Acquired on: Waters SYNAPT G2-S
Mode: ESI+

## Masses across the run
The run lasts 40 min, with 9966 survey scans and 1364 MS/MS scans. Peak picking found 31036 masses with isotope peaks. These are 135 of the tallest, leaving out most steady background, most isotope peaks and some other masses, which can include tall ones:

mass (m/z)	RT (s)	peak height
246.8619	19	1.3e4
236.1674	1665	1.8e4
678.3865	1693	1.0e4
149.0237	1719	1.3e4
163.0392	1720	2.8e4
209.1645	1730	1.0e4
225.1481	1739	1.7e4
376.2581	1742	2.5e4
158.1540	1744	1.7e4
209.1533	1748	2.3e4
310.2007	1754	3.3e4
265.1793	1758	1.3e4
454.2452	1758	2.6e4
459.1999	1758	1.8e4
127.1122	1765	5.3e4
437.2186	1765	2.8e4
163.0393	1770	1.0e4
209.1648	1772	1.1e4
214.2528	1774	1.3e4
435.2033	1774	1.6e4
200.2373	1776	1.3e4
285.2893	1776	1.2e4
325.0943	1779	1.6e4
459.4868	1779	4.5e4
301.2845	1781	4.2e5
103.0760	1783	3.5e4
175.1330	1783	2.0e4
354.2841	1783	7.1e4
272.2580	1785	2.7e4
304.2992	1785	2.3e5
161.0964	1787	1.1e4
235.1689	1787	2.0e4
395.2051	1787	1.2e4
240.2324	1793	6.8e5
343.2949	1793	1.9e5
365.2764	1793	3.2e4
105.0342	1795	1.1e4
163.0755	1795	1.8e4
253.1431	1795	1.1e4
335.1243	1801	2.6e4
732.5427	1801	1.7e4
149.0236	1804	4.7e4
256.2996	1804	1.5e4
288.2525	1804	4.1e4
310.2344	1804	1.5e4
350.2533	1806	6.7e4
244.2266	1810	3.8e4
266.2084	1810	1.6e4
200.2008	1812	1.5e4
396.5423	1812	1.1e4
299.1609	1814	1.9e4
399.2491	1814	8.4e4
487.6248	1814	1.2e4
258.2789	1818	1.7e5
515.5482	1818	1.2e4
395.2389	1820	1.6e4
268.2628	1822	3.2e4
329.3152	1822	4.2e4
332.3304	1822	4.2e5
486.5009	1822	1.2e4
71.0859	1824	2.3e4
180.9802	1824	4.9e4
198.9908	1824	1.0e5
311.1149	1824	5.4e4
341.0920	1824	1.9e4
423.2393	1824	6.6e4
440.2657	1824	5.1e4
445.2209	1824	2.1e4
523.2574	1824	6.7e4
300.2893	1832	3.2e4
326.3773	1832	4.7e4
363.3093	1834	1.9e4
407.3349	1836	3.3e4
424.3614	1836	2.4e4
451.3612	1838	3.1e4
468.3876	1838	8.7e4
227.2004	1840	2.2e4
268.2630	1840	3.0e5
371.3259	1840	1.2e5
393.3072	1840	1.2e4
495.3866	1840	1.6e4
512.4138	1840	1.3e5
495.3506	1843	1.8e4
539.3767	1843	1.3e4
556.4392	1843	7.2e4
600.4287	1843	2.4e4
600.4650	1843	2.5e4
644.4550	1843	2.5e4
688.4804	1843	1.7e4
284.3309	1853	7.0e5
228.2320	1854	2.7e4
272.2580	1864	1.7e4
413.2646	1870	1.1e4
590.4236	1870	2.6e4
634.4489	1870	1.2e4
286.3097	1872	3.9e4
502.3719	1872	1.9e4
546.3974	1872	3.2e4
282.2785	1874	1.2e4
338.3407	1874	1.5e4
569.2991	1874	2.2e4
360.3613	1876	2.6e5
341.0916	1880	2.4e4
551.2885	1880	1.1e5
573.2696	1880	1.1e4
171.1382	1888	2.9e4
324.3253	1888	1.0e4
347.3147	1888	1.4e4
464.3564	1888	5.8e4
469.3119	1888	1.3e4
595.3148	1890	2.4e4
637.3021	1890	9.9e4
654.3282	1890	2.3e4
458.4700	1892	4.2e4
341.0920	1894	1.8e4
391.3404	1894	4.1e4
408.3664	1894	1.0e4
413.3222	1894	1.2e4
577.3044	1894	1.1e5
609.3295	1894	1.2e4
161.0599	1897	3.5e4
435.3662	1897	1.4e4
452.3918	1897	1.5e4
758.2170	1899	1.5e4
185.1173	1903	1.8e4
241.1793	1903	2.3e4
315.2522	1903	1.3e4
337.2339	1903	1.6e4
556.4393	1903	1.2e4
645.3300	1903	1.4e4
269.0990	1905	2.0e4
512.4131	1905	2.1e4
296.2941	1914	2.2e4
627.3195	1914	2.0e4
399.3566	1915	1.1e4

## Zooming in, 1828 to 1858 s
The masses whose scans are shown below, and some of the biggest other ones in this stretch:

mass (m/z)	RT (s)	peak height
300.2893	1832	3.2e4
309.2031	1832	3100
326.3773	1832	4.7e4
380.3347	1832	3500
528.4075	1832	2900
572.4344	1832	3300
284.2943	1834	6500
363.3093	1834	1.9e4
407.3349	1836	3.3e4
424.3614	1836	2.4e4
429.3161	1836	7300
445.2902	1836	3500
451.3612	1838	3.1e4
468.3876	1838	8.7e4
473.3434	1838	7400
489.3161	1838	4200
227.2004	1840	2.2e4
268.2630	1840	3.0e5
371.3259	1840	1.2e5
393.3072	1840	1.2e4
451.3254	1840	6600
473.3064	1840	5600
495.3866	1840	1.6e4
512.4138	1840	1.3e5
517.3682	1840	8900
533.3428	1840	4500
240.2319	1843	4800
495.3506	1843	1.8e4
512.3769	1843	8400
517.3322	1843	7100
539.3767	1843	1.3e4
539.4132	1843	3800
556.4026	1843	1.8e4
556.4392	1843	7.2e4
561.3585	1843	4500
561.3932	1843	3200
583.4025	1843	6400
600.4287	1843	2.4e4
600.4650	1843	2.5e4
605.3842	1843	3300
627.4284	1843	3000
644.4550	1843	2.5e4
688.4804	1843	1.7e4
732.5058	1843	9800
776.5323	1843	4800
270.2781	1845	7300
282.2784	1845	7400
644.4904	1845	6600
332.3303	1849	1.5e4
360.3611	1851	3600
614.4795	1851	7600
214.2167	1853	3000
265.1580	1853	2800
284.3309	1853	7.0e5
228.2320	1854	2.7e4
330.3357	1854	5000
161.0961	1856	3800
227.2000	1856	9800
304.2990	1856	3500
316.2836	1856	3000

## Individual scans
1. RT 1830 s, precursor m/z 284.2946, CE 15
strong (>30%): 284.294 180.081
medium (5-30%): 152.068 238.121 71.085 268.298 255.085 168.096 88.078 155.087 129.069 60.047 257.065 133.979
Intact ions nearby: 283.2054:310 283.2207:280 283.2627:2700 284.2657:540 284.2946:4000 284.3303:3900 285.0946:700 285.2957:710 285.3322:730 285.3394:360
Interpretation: Tentative composition C18H38NO+. This spectrum alone may not be enough to confirm it. The spectrum may be mixed.

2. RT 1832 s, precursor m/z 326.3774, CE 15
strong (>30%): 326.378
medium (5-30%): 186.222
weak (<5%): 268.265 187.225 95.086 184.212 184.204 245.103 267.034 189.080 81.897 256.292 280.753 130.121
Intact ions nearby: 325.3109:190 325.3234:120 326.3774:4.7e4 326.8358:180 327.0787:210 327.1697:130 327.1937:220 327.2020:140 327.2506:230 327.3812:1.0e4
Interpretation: Didecyl-dimethylammonium, CCCCCCCCCC[N+](C)(C)CCCCCCCCCC or a close isomer (C22H48N, [M]+). Confidence 0.96. Likely class: Organonitrogen compounds.
Peak formulas, by exact mass: 186.222 C12H28N+; 326.378 C22H48N+ (precursor)
Candidates for C22H48N [M]+, with the chance of each: Didecyl-dimethylammonium, CCCCCCCCCC[N+](C)(C)CCCCCCCCCC, p=0.44; other, p=0.56

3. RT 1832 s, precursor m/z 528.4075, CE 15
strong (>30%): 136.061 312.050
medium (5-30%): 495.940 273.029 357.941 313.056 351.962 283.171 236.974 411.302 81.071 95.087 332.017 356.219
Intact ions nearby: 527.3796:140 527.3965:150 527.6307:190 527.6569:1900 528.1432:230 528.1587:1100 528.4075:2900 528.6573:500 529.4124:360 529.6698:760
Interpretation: Tentative composition C26H58NO9+. This spectrum alone may not be enough to confirm it.

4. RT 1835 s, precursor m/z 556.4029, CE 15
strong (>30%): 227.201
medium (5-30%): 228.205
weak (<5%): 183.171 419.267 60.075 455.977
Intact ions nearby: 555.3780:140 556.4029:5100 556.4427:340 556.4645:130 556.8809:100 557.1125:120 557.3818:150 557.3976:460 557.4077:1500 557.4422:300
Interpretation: Formula candidates: C34H54NO5+, score 0.09. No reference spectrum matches.

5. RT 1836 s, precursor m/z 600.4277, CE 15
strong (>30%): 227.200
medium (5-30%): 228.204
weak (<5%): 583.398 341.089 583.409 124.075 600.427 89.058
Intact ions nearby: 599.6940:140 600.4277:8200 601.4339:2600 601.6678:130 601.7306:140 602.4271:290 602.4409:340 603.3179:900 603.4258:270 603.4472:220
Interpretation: C29H62NO11+; most likely C29H58O11 as [M+NH4]+. No structure assigned. Confidence 0.94.
Peak formulas, by exact mass: 227.200 C14H27O2+; 600.427 C29H62NO11+ (precursor)
Candidates for C29H58O11 [M+NH4]+, with the chance of each: CCCCCCCCCCCC(=O)OCCOCCOCCOCCOCC(O)COCCOCCOCCO (in silico), p=0.05; CCCCCCCCCCCC(=O)OCCOCC(O)COCCOCCOCCOCCOCCOCCO (in silico), p=0.04; CCCCCCCCCCCC(=O)OCCOCCOCCOCCOCCOCCOCCOCC(O)CO (in silico), p=0.03; CCCCCCCCCCCC(=O)OCCOCCOCCOCC(O)COCCOCCOCCOCCO (in silico), p=0.03; other, p=0.85

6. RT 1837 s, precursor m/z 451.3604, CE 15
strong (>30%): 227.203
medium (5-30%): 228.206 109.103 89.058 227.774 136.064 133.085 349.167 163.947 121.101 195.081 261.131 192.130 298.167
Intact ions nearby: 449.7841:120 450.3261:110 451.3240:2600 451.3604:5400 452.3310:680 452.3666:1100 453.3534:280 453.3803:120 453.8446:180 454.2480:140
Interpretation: Low-mass fragments fit 121.101 C9H13+, 89.058 C4H9O2+. Formula: undetermined. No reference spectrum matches.

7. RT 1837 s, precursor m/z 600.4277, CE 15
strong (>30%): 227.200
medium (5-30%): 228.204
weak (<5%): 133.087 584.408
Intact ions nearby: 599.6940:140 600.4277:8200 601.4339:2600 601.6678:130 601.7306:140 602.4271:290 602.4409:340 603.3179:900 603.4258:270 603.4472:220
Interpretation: C29H62NO11+; most likely C29H58O11 as [M+NH4]+. No structure assigned. Confidence 0.96.
Peak formulas, by exact mass: 227.200 C14H27O2+
Candidates for C29H58O11 [M+NH4]+, with the chance of each: CCCCCCCCCCCC(=O)OCCOCCOCCOCCOCC(O)COCCOCCOCCO (in silico), p=0.05; CCCCCCCCCCCC(=O)OCCOCC(O)COCCOCCOCCOCCOCCOCCO (in silico), p=0.04; CCCCCCCCCCCC(=O)OCCOCCOCCOCCOCCOCCOCCOCC(O)CO (in silico), p=0.03; CCCCCCCCCCCC(=O)OCCOCCOCCOCC(O)COCCOCCOCCOCCO (in silico), p=0.03; other, p=0.85

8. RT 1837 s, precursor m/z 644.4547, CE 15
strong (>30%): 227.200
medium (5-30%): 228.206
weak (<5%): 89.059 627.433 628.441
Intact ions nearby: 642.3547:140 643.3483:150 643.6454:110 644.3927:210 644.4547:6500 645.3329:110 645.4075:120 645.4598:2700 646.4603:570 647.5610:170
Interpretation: Formula candidates: C31H66NO12+, score 0.27. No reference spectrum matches.

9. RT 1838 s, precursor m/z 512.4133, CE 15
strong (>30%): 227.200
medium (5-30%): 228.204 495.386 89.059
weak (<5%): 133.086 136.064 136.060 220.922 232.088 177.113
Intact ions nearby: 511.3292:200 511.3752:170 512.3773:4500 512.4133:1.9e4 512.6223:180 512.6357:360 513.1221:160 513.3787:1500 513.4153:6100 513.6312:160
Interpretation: C26H58NO8+; most likely C26H54O8 as [M+NH4]+. No structure assigned. Confidence 0.94.
Peak formulas, by exact mass: 89.059 C4H9O2+; 133.086 C6H13O3+; 227.200 C14H27O2+; 495.386 C26H55O8+ (NH3 lost)
Candidates for C26H54O8 [M+NH4]+, with the chance of each: Dodecylheptaglycol, CCCCCCCCCCCCOCCOCCOCCOCCOCCOCCOCCO, p=0.49; other, p=0.51

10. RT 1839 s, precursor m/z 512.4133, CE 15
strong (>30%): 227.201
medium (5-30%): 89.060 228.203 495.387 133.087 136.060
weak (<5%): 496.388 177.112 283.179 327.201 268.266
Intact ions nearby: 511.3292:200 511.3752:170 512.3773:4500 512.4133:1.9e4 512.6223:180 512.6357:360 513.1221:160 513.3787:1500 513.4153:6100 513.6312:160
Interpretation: C26H58NO8+; most likely C26H54O8 as [M+NH4]+. No structure assigned. Confidence 0.95.
Peak formulas, by exact mass: 89.060 C4H9O2+; 133.087 C6H13O3+; 227.201 C14H27O2+; 495.387 C26H55O8+ (NH3 lost)
Candidates for C26H54O8 [M+NH4]+, with the chance of each: Dodecylheptaglycol, CCCCCCCCCCCCOCCOCCOCCOCCOCCOCCOCCO, p=0.49; other, p=0.51

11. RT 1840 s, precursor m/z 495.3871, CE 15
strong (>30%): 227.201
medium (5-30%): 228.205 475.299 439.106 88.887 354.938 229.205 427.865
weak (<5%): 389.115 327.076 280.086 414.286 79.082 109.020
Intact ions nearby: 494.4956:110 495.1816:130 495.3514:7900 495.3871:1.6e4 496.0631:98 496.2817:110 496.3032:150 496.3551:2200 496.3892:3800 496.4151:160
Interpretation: Comes out with scan 9, and together they fit one molecule, C26H54O8, as [M+NH4]+ there and [M+H]+ here. So this ion is probably C26H55O8+.
Peak formulas, by exact mass: 227.201 C14H27O2+

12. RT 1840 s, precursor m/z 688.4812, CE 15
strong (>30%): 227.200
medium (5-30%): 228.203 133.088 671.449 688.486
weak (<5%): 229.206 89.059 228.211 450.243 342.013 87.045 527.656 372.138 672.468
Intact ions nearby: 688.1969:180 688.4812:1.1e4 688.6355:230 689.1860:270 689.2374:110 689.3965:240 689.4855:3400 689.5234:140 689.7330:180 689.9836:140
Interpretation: C33H70NO13+; most likely C33H66O13 as [M+NH4]+. No structure assigned. A better scan would help confirm this. Confidence 0.92.
Peak formulas, by exact mass: 89.059 C4H9O2+; 227.200 C14H27O2+; 671.449 C33H67O13+ (NH3 lost); 688.486 C33H70NO13+ (precursor)
Candidates for C33H66O13 [M+NH4]+, with the chance of each: CCCCCCCCCCCC(=O)OCCOCCOCCOCCOCCOCC(O)COCCOCCOCCOCCO (in silico), p=0.08; CCCCCCCCCCCC(=O)OCCOCCOCCOCCOCCOCCOCCOCCOCCOCC(O)CO (in silico), p=0.04; other, p=0.88

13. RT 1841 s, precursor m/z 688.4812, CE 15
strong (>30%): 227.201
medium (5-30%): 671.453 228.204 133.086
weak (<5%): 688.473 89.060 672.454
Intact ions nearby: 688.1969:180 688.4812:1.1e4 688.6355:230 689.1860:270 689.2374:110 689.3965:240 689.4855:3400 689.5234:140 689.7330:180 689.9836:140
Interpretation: C33H70NO13+; most likely C33H66O13 as [M+NH4]+. No structure assigned. Confidence 0.95.
Peak formulas, by exact mass: 89.060 C4H9O2+; 133.086 C6H13O3+; 227.201 C14H27O2+; 671.453 C33H67O13+ (NH3 lost)
Candidates for C33H66O13 [M+NH4]+, with the chance of each: CCCCCCCCCCCC(=O)OCCOCCOCCOCCOCCOCC(O)COCCOCCOCCOCCO (in silico), p=0.09; CCCCCCCCCCCC(=O)OCCOCCOCCOCCOCCOCCOCCOCCOCCOCC(O)CO (in silico), p=0.05; other, p=0.86

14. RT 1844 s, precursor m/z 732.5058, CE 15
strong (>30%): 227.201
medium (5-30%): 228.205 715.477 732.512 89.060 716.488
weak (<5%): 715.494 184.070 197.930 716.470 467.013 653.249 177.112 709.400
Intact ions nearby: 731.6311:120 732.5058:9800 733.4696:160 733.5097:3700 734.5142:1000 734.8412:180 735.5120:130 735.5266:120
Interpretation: Losses from the precursor: NH3 to 715.477. Low-mass fragments fit 89.060 C4H9O2+. Formula candidates: C42H70NO9+, score 0.18. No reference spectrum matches.

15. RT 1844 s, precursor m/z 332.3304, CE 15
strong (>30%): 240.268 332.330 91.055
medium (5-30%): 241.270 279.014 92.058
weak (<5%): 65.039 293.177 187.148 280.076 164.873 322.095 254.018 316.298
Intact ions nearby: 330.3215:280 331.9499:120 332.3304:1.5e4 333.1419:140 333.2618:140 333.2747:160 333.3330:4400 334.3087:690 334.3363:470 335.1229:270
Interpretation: Benzyl-dimethyl-tetradecylammonium, CCCCCCCCCCCCCC[N+](C)(C)Cc1ccccc1 or a close isomer (C23H42N, [M]+). Confidence 0.92. Likely class: Benzene and substituted derivatives.
Peak formulas, by exact mass: 65.039 C5H5+; 91.055 C7H7+; 240.268 C16H34N+ (C7H8 lost); 332.330 C23H42N+ (precursor)

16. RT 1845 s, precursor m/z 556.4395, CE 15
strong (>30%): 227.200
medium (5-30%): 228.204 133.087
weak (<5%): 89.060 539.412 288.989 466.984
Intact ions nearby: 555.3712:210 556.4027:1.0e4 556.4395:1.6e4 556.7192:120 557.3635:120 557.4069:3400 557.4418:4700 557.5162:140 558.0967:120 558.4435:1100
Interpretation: Formula candidates: C34H58N3O3+, score 0.18. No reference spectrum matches.

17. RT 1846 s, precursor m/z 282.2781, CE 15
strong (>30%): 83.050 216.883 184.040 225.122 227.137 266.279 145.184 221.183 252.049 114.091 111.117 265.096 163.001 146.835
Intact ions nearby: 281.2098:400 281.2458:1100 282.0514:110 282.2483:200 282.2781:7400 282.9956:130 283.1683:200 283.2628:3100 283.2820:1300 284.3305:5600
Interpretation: Low-mass fragments fit 111.117 C8H15+. Formula: undetermined. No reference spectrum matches.

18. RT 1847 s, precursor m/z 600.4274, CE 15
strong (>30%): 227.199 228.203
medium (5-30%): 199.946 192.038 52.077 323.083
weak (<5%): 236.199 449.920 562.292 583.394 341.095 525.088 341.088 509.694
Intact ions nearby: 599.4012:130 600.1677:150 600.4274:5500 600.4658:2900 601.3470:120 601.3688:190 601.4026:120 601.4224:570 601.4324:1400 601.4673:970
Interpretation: C29H62NO11+; most likely C29H58O11 as [M+NH4]+. No structure assigned. A better scan would help confirm this. Confidence 0.90.
Peak formulas, by exact mass: 227.199 C14H27O2+; 236.199 C15H26NO+
Candidates for C29H58O11 [M+NH4]+, with the chance of each: CCCCCCCCCCCC(=O)OCCOCCOCCOCCOCC(O)COCCOCCOCCO (in silico), p=0.04; CCCCCCCCCCCC(=O)OCCOCC(O)COCCOCCOCCOCCOCCOCCO (in silico), p=0.04; CCCCCCCCCCCC(=O)OCCOCCOCCOCCOCCOCCOCCOCC(O)CO (in silico), p=0.03; other, p=0.89

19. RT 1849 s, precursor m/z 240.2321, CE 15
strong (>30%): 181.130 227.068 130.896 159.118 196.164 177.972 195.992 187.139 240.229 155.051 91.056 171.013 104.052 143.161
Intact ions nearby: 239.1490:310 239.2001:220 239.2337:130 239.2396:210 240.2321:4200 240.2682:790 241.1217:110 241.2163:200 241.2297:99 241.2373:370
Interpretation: Tentative composition C15H30NO+. Possibly formed in the source. Much of the strong signal is not assigned to this ion.

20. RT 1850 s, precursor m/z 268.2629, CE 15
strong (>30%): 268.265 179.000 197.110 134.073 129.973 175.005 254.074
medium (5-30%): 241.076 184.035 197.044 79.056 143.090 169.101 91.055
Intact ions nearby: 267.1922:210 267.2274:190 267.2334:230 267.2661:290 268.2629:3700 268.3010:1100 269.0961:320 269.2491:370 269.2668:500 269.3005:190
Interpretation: Formula: undetermined. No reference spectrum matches.

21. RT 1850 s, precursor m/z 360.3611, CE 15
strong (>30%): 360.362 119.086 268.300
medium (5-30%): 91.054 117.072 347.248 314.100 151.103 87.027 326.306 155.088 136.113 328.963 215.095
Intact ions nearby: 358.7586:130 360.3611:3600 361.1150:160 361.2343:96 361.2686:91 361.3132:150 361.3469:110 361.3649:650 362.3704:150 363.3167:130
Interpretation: Tentatively Cetalkonium, CCCCCCCCCCCCCCCC[N+](C)(C)Cc1ccccc1 or a related isomer (C25H46N, [M]+).

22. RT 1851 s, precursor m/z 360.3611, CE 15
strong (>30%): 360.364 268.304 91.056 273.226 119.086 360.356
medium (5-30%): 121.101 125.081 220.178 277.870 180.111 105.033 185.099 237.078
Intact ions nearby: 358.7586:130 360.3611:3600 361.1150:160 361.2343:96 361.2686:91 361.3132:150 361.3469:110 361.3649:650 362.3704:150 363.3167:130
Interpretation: Tentative composition C25H46N+. A better scan would help confirm this. Much of the strong signal is not assigned to this ion.

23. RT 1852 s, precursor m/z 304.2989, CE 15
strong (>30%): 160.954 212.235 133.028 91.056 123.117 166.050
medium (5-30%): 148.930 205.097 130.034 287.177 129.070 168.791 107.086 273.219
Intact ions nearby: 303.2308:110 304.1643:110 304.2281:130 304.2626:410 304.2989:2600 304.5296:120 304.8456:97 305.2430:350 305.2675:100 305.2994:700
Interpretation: Tentative composition C21H38N+. Much of the strong signal is not assigned to this ion.

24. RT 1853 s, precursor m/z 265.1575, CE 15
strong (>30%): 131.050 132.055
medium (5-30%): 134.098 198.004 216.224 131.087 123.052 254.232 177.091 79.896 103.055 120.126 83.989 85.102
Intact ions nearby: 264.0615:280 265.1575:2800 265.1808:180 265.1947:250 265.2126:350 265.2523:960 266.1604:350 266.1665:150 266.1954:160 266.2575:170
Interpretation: Formula candidates: C19H21O+, score 0.79. If C19H21O+: peaks explained: 131.087 C10H11+, 131.050 C9H7O+, 103.055 C8H7+, 85.102 C6H13+. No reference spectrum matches.

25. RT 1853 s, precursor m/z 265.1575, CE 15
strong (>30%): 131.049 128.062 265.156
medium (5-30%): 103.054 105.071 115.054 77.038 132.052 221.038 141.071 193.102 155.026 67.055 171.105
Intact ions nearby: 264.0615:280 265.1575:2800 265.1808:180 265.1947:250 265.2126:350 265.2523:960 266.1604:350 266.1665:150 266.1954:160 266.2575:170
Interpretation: Formula candidates: C19H21O+, score 0.85. If C19H21O+: assigned product ions: 193.102 C15H13+, 141.071 C11H9+, 131.049 C9H7O+, 115.054 C9H7+, 105.071 C8H9+, 103.054 C8H7+, 77.038 C6H5+, 67.055 C5H7+. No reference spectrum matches.

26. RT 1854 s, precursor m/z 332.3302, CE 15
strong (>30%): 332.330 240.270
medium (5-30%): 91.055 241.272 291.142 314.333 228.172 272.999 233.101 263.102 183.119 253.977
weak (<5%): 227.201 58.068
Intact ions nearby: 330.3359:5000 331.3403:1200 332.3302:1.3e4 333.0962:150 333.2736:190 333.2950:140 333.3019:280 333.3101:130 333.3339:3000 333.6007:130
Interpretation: Tentatively Benzyl-dimethyl-tetradecylammonium, CCCCCCCCCCCCCC[N+](C)(C)Cc1ccccc1 or a related isomer (C23H42N, [M]+). Confidence 0.62. Likely class: Benzene and substituted derivatives.
Peak formulas, by exact mass: 91.055 C7H7+; 240.270 C16H34N+ (C7H8 lost); 332.330 C23H42N+ (precursor)

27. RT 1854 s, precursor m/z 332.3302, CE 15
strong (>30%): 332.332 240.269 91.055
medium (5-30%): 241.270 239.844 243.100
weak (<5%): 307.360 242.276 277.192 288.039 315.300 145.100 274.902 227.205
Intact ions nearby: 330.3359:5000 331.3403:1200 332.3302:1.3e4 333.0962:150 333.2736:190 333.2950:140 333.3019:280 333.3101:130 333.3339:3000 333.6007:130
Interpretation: Tentatively Benzyl-dimethyl-tetradecylammonium, CCCCCCCCCCCCCC[N+](C)(C)Cc1ccccc1 or a related isomer (C23H42N, [M]+). Confidence 0.58. Likely class: Benzene and substituted derivatives. A better scan would help confirm this.
Peak formulas, by exact mass: 91.055 C7H7+; 145.100 C11H13+; 240.269 C16H34N+ (C7H8 lost); 315.300 C23H39+ (NH3 lost); 332.332 C23H42N+ (precursor)

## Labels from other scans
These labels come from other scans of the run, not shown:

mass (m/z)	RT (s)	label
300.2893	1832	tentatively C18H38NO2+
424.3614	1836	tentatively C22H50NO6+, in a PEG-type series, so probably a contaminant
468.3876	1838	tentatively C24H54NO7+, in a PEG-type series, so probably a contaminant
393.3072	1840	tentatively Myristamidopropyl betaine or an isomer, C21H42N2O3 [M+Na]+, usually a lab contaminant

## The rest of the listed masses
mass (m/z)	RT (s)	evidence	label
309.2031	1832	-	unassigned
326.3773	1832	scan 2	Didecyl-dimethylammonium or an isomer, C22H48N [M]+, usually a lab contaminant
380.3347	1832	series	likely an ethoxylated polymer, in a series with steps of C2H4O
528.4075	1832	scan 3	tentatively C26H58NO9+, in a PEG-type series, so probably a contaminant
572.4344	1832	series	likely an ethoxylated polymer, in a series with steps of C2H4O
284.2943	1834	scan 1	tentatively C18H38NO+ (the spectrum may be mixed)
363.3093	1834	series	likely an ethoxylated polymer, in a series with steps of C2H4O
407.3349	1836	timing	probably [M+H]+ of the molecule that gives 424.3614 (tentatively C22H46O6), in a PEG-type series, so probably a contaminant
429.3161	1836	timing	probably [M+Na]+ of the molecule that gives 424.3614 (tentatively C22H46O6), in a PEG-type series, so probably a contaminant
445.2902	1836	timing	probably [M+K]+ of the molecule that gives 424.3614 (tentatively C22H46O6), in a PEG-type series, so probably a contaminant
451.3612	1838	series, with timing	probably [M+H]+ of the molecule that gives 468.3876 (tentatively C24H50O7), in a PEG-type series, so probably a contaminant
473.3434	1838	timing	probably [M+Na]+ of the molecule that gives 468.3876 (tentatively C24H50O7), in a PEG-type series, so probably a contaminant
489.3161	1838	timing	probably [M+K]+ of the molecule that gives 468.3876 (tentatively C24H50O7), in a PEG-type series, so probably a contaminant
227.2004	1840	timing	probably an in-source fragment of the molecule that gives 512.4138 (C26H54O8), in a PEG-type series, so probably a contaminant
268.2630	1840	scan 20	unassigned
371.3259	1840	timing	probably [M+H]+ of the molecule that gives 393.3072 (tentatively Myristamidopropyl betaine or an isomer), usually a lab contaminant
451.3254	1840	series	likely an ethoxylated polymer, in a series with steps of C2H4O
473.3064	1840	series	likely an ethoxylated polymer, in a series with steps of C2H4O
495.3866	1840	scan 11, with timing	probably [M+H]+ of the molecule that gives 512.4138 (C26H54O8), in a PEG-type series, so probably a contaminant
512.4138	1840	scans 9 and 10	probably C26H54O8 [M+NH4]+, in a PEG-type series, so probably a contaminant
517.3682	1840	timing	probably [M+Na]+ of the molecule that gives 512.4138 (C26H54O8), in a PEG-type series, so probably a contaminant
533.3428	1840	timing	probably [M+K]+ of the molecule that gives 512.4138 (C26H54O8), in a PEG-type series, so probably a contaminant
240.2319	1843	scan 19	tentatively C15H30NO+ (the spectrum may be mixed)
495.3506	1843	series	likely an ethoxylated polymer, in a series with steps of C2H4O
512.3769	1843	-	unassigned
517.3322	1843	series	likely an ethoxylated polymer, in a series with steps of C2H4O
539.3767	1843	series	likely an ethoxylated polymer, in a series with steps of C2H4O
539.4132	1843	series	likely an ethoxylated polymer, in a series with steps of C2H4O
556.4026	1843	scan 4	unassigned
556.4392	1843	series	likely an ethoxylated polymer, in a series with steps of C2H4O
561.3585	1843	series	likely an ethoxylated polymer, in a series with steps of C2H4O
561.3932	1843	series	likely an ethoxylated polymer, in a series with steps of C2H4O
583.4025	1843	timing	probably [M+H]+ of the molecule that gives 600.4287 (C29H58O11)
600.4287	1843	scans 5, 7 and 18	probably C29H58O11 [M+NH4]+
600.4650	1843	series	likely an ethoxylated polymer, in a series with steps of C2H4O
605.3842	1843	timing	probably [M+Na]+ of the molecule that gives 600.4287 (C29H58O11)
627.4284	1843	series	likely an ethoxylated polymer, in a series with steps of C2H4O
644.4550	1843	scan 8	unassigned
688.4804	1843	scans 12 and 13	probably C33H66O13 [M+NH4]+
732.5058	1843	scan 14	unassigned
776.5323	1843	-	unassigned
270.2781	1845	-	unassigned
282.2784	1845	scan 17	unassigned
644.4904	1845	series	likely an ethoxylated polymer, in a series with steps of C2H4O
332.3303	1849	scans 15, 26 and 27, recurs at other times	Benzyl-dimethyl-tetradecylammonium or an isomer, C23H42N [M]+, usually a lab contaminant (perhaps background, or a peak's tail)
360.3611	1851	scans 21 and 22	tentatively Cetalkonium or an isomer, C25H46N [M]+, usually a lab contaminant
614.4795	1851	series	likely an ethoxylated polymer, in a series with steps of C2H4O
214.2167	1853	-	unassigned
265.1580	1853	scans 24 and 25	unassigned
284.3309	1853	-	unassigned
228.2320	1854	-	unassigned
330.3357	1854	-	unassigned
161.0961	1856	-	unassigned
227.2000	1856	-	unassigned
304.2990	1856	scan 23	tentatively C21H38N+ (the spectrum may be mixed)
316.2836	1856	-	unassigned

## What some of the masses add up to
- At 1836 s, 4 masses probably come from one molecule, C22H46O6, in a PEG-type series, so probably a contaminant: 424.3614 [M+NH4]+, 407.3349 [M+H]+, 429.3161 [M+Na]+ and 445.2902 [M+K]+.
- At 1838 s, 4 masses probably come from one molecule, C24H50O7, in a PEG-type series, so probably a contaminant: 468.3876 [M+NH4]+, 451.3612 [M+H]+, 473.3434 [M+Na]+ and 489.3161 [M+K]+.
- At 1840 s, 2 masses probably come from one molecule, tentatively Myristamidopropyl betaine or an isomer (C21H42N2O3), usually a lab contaminant: 393.3072 [M+Na]+ and 371.3259 [M+H]+.
- At 1840 s, 5 masses probably come from one molecule, C26H54O8, in a PEG-type series, so probably a contaminant: 512.4138 [M+NH4]+, 495.3866 [M+H]+, 517.3682 [M+Na]+, 533.3428 [M+K]+ and 227.2004 fragment.
- At 1843 s, 3 masses probably come from one molecule, C29H58O11: 600.4287 [M+NH4]+, 583.4025 [M+H]+ and 605.3842 [M+Na]+.